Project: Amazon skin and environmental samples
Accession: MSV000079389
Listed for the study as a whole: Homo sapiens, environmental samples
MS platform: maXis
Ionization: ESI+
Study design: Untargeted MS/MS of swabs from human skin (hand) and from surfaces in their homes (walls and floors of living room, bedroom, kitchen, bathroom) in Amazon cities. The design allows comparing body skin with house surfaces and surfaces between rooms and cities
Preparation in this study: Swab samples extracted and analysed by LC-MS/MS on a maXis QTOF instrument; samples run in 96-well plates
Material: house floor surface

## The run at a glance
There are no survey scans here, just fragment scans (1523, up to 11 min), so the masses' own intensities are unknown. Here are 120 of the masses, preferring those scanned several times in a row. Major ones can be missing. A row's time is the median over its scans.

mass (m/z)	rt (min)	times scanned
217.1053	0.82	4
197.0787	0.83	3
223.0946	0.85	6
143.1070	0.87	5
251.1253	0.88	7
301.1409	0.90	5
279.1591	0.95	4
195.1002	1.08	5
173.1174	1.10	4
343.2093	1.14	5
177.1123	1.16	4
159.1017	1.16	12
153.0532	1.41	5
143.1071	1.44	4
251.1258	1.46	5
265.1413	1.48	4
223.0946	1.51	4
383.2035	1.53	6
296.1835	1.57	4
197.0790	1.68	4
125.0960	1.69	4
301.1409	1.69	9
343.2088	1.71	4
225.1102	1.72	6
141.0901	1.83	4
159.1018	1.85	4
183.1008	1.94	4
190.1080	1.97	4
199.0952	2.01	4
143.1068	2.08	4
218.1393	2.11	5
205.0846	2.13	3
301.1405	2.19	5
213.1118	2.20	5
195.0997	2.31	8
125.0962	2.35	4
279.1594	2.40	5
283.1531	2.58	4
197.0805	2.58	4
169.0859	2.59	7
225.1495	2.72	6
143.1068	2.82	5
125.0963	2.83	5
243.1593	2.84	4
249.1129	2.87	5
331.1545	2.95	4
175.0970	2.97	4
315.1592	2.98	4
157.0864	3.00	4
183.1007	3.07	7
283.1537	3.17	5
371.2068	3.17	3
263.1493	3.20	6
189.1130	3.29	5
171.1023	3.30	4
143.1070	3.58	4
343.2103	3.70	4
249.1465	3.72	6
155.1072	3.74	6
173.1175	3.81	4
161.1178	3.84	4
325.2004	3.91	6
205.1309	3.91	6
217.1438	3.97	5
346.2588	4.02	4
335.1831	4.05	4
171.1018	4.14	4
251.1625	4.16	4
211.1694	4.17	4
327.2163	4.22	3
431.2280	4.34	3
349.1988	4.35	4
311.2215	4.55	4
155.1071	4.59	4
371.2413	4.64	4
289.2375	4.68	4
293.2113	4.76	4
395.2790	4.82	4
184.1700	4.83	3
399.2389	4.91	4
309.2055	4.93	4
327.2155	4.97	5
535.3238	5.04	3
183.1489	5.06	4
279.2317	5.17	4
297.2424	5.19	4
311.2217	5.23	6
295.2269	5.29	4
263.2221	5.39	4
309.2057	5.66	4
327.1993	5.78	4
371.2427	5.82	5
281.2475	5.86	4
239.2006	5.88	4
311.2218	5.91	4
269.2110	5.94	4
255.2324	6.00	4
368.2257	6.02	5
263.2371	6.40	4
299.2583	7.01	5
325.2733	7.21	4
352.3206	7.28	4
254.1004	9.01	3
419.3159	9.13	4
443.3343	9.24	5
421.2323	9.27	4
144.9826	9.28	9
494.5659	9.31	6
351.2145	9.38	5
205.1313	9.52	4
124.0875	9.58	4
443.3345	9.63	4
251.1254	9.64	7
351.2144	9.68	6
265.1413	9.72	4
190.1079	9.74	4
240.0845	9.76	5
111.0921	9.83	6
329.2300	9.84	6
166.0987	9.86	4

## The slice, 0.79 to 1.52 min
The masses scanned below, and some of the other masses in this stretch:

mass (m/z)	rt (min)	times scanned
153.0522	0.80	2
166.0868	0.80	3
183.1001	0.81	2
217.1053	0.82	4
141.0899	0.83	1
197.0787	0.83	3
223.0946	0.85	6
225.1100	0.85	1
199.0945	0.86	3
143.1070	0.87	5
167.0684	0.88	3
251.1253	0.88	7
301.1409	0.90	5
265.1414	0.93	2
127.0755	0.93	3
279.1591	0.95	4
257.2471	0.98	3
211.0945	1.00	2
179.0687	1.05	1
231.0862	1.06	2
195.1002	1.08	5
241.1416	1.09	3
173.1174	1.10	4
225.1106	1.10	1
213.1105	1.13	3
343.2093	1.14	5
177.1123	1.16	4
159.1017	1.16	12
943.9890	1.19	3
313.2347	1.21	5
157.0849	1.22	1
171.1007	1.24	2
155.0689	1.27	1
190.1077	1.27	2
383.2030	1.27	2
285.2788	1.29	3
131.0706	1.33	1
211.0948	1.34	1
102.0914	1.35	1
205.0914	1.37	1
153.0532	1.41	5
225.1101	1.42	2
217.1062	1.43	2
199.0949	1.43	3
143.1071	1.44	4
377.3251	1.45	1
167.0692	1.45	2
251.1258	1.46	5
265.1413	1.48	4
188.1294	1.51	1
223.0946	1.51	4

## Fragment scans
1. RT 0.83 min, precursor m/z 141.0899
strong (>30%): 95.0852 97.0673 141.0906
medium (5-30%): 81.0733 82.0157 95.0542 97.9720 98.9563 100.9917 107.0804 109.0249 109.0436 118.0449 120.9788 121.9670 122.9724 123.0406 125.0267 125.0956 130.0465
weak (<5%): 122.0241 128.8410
Neutral losses: CH2O2 to 95.0852, C3H9N to 82.0157. By mass alone: 95.0852 C7H11+. No formula scored well. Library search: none.

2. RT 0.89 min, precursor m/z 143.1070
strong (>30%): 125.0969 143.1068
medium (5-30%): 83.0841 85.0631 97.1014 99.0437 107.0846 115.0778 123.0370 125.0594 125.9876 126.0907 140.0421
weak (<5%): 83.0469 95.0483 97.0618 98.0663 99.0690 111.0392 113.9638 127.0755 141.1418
Composition C8H15O2+; not identified further. (p = 1.00).
Peak formulas, by exact mass: 143.1068 C8H15O2+ precursor | 127.0755 C7H11O2+ loss of CH4 | 125.0969 C8H13O+ loss of H2O | 107.0846 C8H11+ loss of 2 H2O | 99.0437 C5H7O2+ loss of C3H8 | 97.1014 C7H13+ loss of CH2O2 | 95.0483 C6H7O+
Structure candidates for C8H14O2 [M+H]+, most likely first: gamma-Octanolactone, CCCCC1CCC(=O)O1: 0.21 | CCCC1CCCC(=O)O1: 0.15 | 4,6-dimethyloxepan-2-one, CC1COC(=O)CC(C)C1: 0.12 | something else: 0.52

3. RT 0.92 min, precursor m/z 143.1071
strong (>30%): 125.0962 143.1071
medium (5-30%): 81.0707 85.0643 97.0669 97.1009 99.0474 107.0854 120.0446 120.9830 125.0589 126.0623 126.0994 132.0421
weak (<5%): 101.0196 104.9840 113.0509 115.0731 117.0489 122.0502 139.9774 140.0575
Composition C8H15O2+; not identified further. (p = 1.00).
Peak formulas, by exact mass: 143.1071 C8H15O2+ precursor | 125.0962 C8H13O+ loss of H2O | 107.0854 C8H11+ loss of 2 H2O | 97.1009 C7H13+ loss of CH2O2 | 85.0643 C5H9O+ loss of C3H6O | 81.0707 C6H9+ loss of C2H6O2
Structure candidates for C8H14O2 [M+H]+, most likely first: CCCC1CCCC(=O)O1: 0.10 | 4,6-dimethyloxepan-2-one, CC1COC(=O)CC(C)C1: 0.10 | 9-oxabicyclo[3.3.1]nonan-2-ol, OC1CCC2CCCC1O2: 0.09 | 7-ethyloxepan-2-one, CCC1CCCCC(=O)O1: 0.03 | something else: 0.68

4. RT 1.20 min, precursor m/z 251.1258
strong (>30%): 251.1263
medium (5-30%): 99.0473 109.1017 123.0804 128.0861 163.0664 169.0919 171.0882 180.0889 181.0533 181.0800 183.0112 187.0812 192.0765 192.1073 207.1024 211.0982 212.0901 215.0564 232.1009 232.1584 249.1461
Ion formula probably C12H20NaO4+. Some main peaks are unassigned, so the spectrum may be mixed.

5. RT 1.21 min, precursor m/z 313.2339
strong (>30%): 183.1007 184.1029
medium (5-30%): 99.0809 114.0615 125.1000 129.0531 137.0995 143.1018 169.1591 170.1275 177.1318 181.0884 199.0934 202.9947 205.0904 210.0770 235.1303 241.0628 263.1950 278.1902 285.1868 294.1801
By mass alone: 99.0809 C6H11O+. No formula scored well. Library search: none.

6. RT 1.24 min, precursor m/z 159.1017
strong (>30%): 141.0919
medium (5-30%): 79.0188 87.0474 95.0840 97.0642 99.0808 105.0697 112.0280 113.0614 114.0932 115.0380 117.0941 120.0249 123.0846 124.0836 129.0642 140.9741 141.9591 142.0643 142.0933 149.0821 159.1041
C8H15O3+; most likely C8H14O3 as [M+H]+. No structure assigned.

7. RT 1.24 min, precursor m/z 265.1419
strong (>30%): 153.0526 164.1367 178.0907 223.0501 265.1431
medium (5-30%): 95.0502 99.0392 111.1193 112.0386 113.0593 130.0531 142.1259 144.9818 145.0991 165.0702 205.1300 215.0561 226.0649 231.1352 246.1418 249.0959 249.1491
Ion formula probably C15H21O4+. The call may need more than this one scan. Some main peaks are unassigned, so the spectrum may be mixed.

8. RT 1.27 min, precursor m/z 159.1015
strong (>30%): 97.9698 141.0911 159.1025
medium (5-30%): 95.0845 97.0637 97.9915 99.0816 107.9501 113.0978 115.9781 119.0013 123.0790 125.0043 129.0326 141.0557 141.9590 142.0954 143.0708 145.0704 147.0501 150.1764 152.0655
C8H15O3+; most likely C8H14O3 as [M+H]+. No structure assigned.

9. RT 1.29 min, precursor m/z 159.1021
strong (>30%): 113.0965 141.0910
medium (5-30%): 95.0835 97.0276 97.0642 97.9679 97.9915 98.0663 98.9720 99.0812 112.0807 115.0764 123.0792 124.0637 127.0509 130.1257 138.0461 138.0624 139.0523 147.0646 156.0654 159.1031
C8H15O3+; most likely C8H14O3 as [M+H]+. No structure assigned. (p = 0.78).
Peak formulas, by exact mass: 159.1031 C8H15O3+ precursor | 141.0910 C8H13O2+ loss of H2O | 113.0965 C7H13O+ loss of CH2O2 | 99.0812 C6H11O+ loss of C2H4O2 | 97.0642 C6H9O+ loss of C2H6O2 | 97.0276 C5H5O2+
Structure candidates for C8H14O3 [M+H]+, most likely first: 5-Oxooctanoic acid, CCCC(=O)CCCC(=O)O: 0.06 | 2-n-Propyl-4-oxopentanoic acid, CCCC(CC(C)=O)C(=O)O: 0.04 | 2,5,5-trimethyloxolane-3-carboxylic acid, CC1OC(C)(C)CC1C(=O)O: 0.04 | something else: 0.86

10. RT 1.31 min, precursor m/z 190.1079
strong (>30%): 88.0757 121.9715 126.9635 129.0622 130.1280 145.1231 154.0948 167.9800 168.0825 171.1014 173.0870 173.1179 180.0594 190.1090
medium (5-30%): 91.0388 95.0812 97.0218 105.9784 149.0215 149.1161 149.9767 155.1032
By mass alone: 91.0388 C3H7O3+, 88.0757 C4H10NO+. No formula scored well. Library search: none.

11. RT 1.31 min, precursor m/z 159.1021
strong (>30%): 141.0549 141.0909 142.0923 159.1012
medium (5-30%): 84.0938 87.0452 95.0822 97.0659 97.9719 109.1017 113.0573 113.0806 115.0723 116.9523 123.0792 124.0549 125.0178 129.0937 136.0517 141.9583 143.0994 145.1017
Composition C8H15O3+; not identified further.

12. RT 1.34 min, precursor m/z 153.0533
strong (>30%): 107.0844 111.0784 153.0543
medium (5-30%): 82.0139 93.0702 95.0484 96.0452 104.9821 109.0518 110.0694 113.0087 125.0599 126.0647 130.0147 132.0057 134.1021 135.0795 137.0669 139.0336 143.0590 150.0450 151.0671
By mass alone: 96.0452 C5H6NO+, 93.0702 C7H9+. No formula scored well. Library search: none.

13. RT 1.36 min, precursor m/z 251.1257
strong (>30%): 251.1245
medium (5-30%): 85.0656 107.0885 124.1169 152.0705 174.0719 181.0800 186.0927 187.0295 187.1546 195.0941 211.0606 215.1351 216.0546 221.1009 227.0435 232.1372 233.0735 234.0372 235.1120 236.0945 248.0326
Ion formula probably C12H20NaO4+. This scan alone may not settle the call. Some main peaks are unassigned, so the spectrum may be mixed.

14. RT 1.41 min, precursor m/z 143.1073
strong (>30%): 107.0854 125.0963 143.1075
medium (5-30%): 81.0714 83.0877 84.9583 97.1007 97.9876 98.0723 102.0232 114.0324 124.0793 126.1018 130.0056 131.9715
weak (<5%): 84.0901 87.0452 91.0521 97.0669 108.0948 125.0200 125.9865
C8H15O2+; most likely C8H14O2 as [M+H]+. No structure assigned. (p = 0.81).
Peak formulas, by exact mass: 143.1075 C8H15O2+ precursor | 125.0963 C8H13O+ loss of H2O | 107.0854 C8H11+ loss of 2 H2O | 97.1007 C7H13+ loss of CH2O2
Structure candidates for C8H14O2 [M+H]+, most likely first: gamma-Octanolactone, CCCCC1CCC(=O)O1: 0.17 | CCCC1CCCC(=O)O1: 0.11 | 4,5,6-trimethyloxan-2-one, CC1CC(=O)OC(C)C1C: 0.10 | something else: 0.62

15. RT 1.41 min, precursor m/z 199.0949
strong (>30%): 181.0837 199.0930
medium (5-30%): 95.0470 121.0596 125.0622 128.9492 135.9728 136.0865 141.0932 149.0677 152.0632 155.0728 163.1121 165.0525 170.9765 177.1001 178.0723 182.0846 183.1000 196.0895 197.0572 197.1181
Ion formula probably C8H16NaO4+. Another ion of the same compound would help confirm this. Some main peaks are unassigned, so the spectrum may be mixed.

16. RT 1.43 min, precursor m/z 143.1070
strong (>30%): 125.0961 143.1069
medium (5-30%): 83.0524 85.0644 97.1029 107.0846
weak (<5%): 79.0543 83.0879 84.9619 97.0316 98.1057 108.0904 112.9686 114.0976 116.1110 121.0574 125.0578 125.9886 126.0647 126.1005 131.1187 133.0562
C8H15O2+; most likely C8H14O2 as [M+H]+. No structure assigned. This scan alone may not settle the call. (p = 0.91).
Peak formulas, by exact mass: 143.1069 C8H15O2+ precursor | 125.0961 C8H13O+ loss of H2O | 107.0846 C8H11+ loss of 2 H2O | 85.0644 C5H9O+ loss of C3H6O
Structure candidates for C8H14O2 [M+H]+, most likely first: CCCC1CCCC(=O)O1: 0.07 | gamma-Octanolactone, CCCCC1CCC(=O)O1: 0.03 | 4-hydroxy-6-methylhept-3-en-2-one, CC(=O)C=C(O)CC(C)C: 0.03 | something else: 0.87

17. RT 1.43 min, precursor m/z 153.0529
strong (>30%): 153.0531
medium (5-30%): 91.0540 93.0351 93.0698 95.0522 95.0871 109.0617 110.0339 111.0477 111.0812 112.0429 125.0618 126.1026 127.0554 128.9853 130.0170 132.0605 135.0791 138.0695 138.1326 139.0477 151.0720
Ion formula probably C6H10NaO3+. This scan alone may not settle the call. Some main peaks are unassigned, so the spectrum may be mixed.

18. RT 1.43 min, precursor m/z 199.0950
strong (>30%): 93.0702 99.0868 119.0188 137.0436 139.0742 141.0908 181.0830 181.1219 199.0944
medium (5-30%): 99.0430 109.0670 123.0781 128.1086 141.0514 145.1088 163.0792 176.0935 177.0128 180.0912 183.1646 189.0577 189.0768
Composition C8H16NaO4+; not identified further. Another ion of the same compound would help confirm this. Some main peaks are unassigned, so the spectrum may be mixed.

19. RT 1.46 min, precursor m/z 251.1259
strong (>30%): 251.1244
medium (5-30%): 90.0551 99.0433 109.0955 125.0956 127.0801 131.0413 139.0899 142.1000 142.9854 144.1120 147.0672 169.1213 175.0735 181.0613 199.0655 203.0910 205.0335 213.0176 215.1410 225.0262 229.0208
Ion formula probably C12H20NaO4+. This scan alone may not settle the call.

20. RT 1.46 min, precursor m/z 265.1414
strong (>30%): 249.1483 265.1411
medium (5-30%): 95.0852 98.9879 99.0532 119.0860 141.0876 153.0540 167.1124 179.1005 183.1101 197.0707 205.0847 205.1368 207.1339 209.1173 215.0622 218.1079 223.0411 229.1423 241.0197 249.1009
By mass alone: 95.0852 C7H11+. No formula scored well. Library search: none.

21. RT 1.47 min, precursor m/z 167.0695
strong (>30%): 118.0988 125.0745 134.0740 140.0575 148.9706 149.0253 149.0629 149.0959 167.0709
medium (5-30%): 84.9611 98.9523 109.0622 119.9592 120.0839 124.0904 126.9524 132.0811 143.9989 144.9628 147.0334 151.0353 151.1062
Ion formula probably C9H11O3+. This scan alone may not settle the call. Some main peaks are unassigned, so the spectrum may be mixed.

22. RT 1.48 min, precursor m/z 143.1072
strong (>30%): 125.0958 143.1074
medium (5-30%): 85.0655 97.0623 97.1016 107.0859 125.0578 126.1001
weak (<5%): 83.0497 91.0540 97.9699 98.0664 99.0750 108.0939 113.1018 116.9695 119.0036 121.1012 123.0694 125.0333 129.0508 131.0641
Composition C8H15O2+; not identified further. (p = 1.00).
Peak formulas, by exact mass: 143.1074 C8H15O2+ precursor | 125.0958 C8H13O+ loss of H2O | 107.0859 C8H11+ loss of 2 H2O | 97.1016 C7H13+ loss of CH2O2 | 91.0540 C7H7+ | 85.0655 C5H9O+ loss of C3H6O | 83.0497 C5H7O+ loss of C3H8O
Structure candidates for C8H14O2 [M+H]+, most likely first: gamma-Octanolactone, CCCCC1CCC(=O)O1: 0.20 | 4,6-dimethyloxepan-2-one, CC1COC(=O)CC(C)C1: 0.13 | CCCC1CCCC(=O)O1: 0.11 | something else: 0.56

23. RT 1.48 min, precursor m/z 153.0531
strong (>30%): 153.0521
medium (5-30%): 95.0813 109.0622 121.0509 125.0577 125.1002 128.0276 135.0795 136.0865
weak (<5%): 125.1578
Ion formula probably C6H10NaO3+. This scan alone may not settle the call.

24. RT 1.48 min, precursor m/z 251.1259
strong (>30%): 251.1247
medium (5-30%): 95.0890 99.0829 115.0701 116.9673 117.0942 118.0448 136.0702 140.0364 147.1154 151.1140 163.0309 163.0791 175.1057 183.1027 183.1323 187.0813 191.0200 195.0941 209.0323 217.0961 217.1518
Ion formula probably C12H20NaO4+. Some main peaks are unassigned, so the spectrum may be mixed.

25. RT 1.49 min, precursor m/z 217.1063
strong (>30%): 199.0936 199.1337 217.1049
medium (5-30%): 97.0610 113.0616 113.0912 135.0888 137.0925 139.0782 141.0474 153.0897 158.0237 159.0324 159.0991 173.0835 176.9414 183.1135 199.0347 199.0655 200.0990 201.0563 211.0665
Neutral losses: CH2O2 + H2O to 153.0897. No formula scored well. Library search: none.

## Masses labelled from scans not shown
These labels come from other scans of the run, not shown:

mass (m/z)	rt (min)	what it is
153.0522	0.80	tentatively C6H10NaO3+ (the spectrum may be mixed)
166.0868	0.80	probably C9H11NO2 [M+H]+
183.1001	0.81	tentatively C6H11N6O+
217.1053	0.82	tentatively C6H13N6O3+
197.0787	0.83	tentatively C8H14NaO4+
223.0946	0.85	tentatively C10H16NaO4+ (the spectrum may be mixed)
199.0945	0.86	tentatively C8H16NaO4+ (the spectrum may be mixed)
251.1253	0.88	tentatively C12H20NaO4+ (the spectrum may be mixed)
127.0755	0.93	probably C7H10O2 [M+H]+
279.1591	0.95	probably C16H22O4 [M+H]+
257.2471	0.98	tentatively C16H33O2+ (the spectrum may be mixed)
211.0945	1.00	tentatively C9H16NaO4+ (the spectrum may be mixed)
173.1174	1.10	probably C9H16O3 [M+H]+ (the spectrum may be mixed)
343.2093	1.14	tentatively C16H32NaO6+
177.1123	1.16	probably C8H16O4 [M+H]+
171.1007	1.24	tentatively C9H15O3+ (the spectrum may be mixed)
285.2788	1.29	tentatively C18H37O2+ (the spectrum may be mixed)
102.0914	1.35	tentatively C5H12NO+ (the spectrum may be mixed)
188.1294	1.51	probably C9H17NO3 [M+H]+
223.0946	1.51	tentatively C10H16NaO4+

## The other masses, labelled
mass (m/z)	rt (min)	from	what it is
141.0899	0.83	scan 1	no label
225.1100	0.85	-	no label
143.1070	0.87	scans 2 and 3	C8H15O2+
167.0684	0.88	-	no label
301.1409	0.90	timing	probably [M+Na]+ of the molecule that gives 279.1591 (C16H22O4)
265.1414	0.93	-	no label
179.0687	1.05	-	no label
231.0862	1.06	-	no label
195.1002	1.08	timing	probably [M+Na]+ of the molecule that gives 173.1174 (C9H16O3)
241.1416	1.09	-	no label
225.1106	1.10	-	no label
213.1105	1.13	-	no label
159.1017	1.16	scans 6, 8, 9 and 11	probably C8H14O3 [M+H]+
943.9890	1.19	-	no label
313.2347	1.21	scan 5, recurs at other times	no label (perhaps background, or a peak's tail)
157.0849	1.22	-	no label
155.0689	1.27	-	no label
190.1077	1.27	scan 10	no label
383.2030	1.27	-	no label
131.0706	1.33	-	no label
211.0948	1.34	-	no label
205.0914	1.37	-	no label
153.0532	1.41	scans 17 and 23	tentatively C6H10NaO3+ (the spectrum may be mixed)
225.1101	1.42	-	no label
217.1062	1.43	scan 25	no label
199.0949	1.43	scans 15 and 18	tentatively C8H16NaO4+ (the spectrum may be mixed)
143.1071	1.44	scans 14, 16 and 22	probably C8H14O2 [M+H]+
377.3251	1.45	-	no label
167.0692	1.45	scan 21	tentatively C9H11O3+ (the spectrum may be mixed)
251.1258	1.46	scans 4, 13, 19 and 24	tentatively C12H20NaO4+ (the spectrum may be mixed)
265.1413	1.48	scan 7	tentatively C15H21O4+ (the spectrum may be mixed)

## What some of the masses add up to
- At 0.95 min, 2 masses probably come from one molecule, C16H22O4: 279.1591 [M+H]+ and 301.1409 [M+Na]+.
- At 1.10 min, 2 masses probably come from one molecule, C9H16O3: 173.1174 [M+H]+ and 195.1002 [M+Na]+.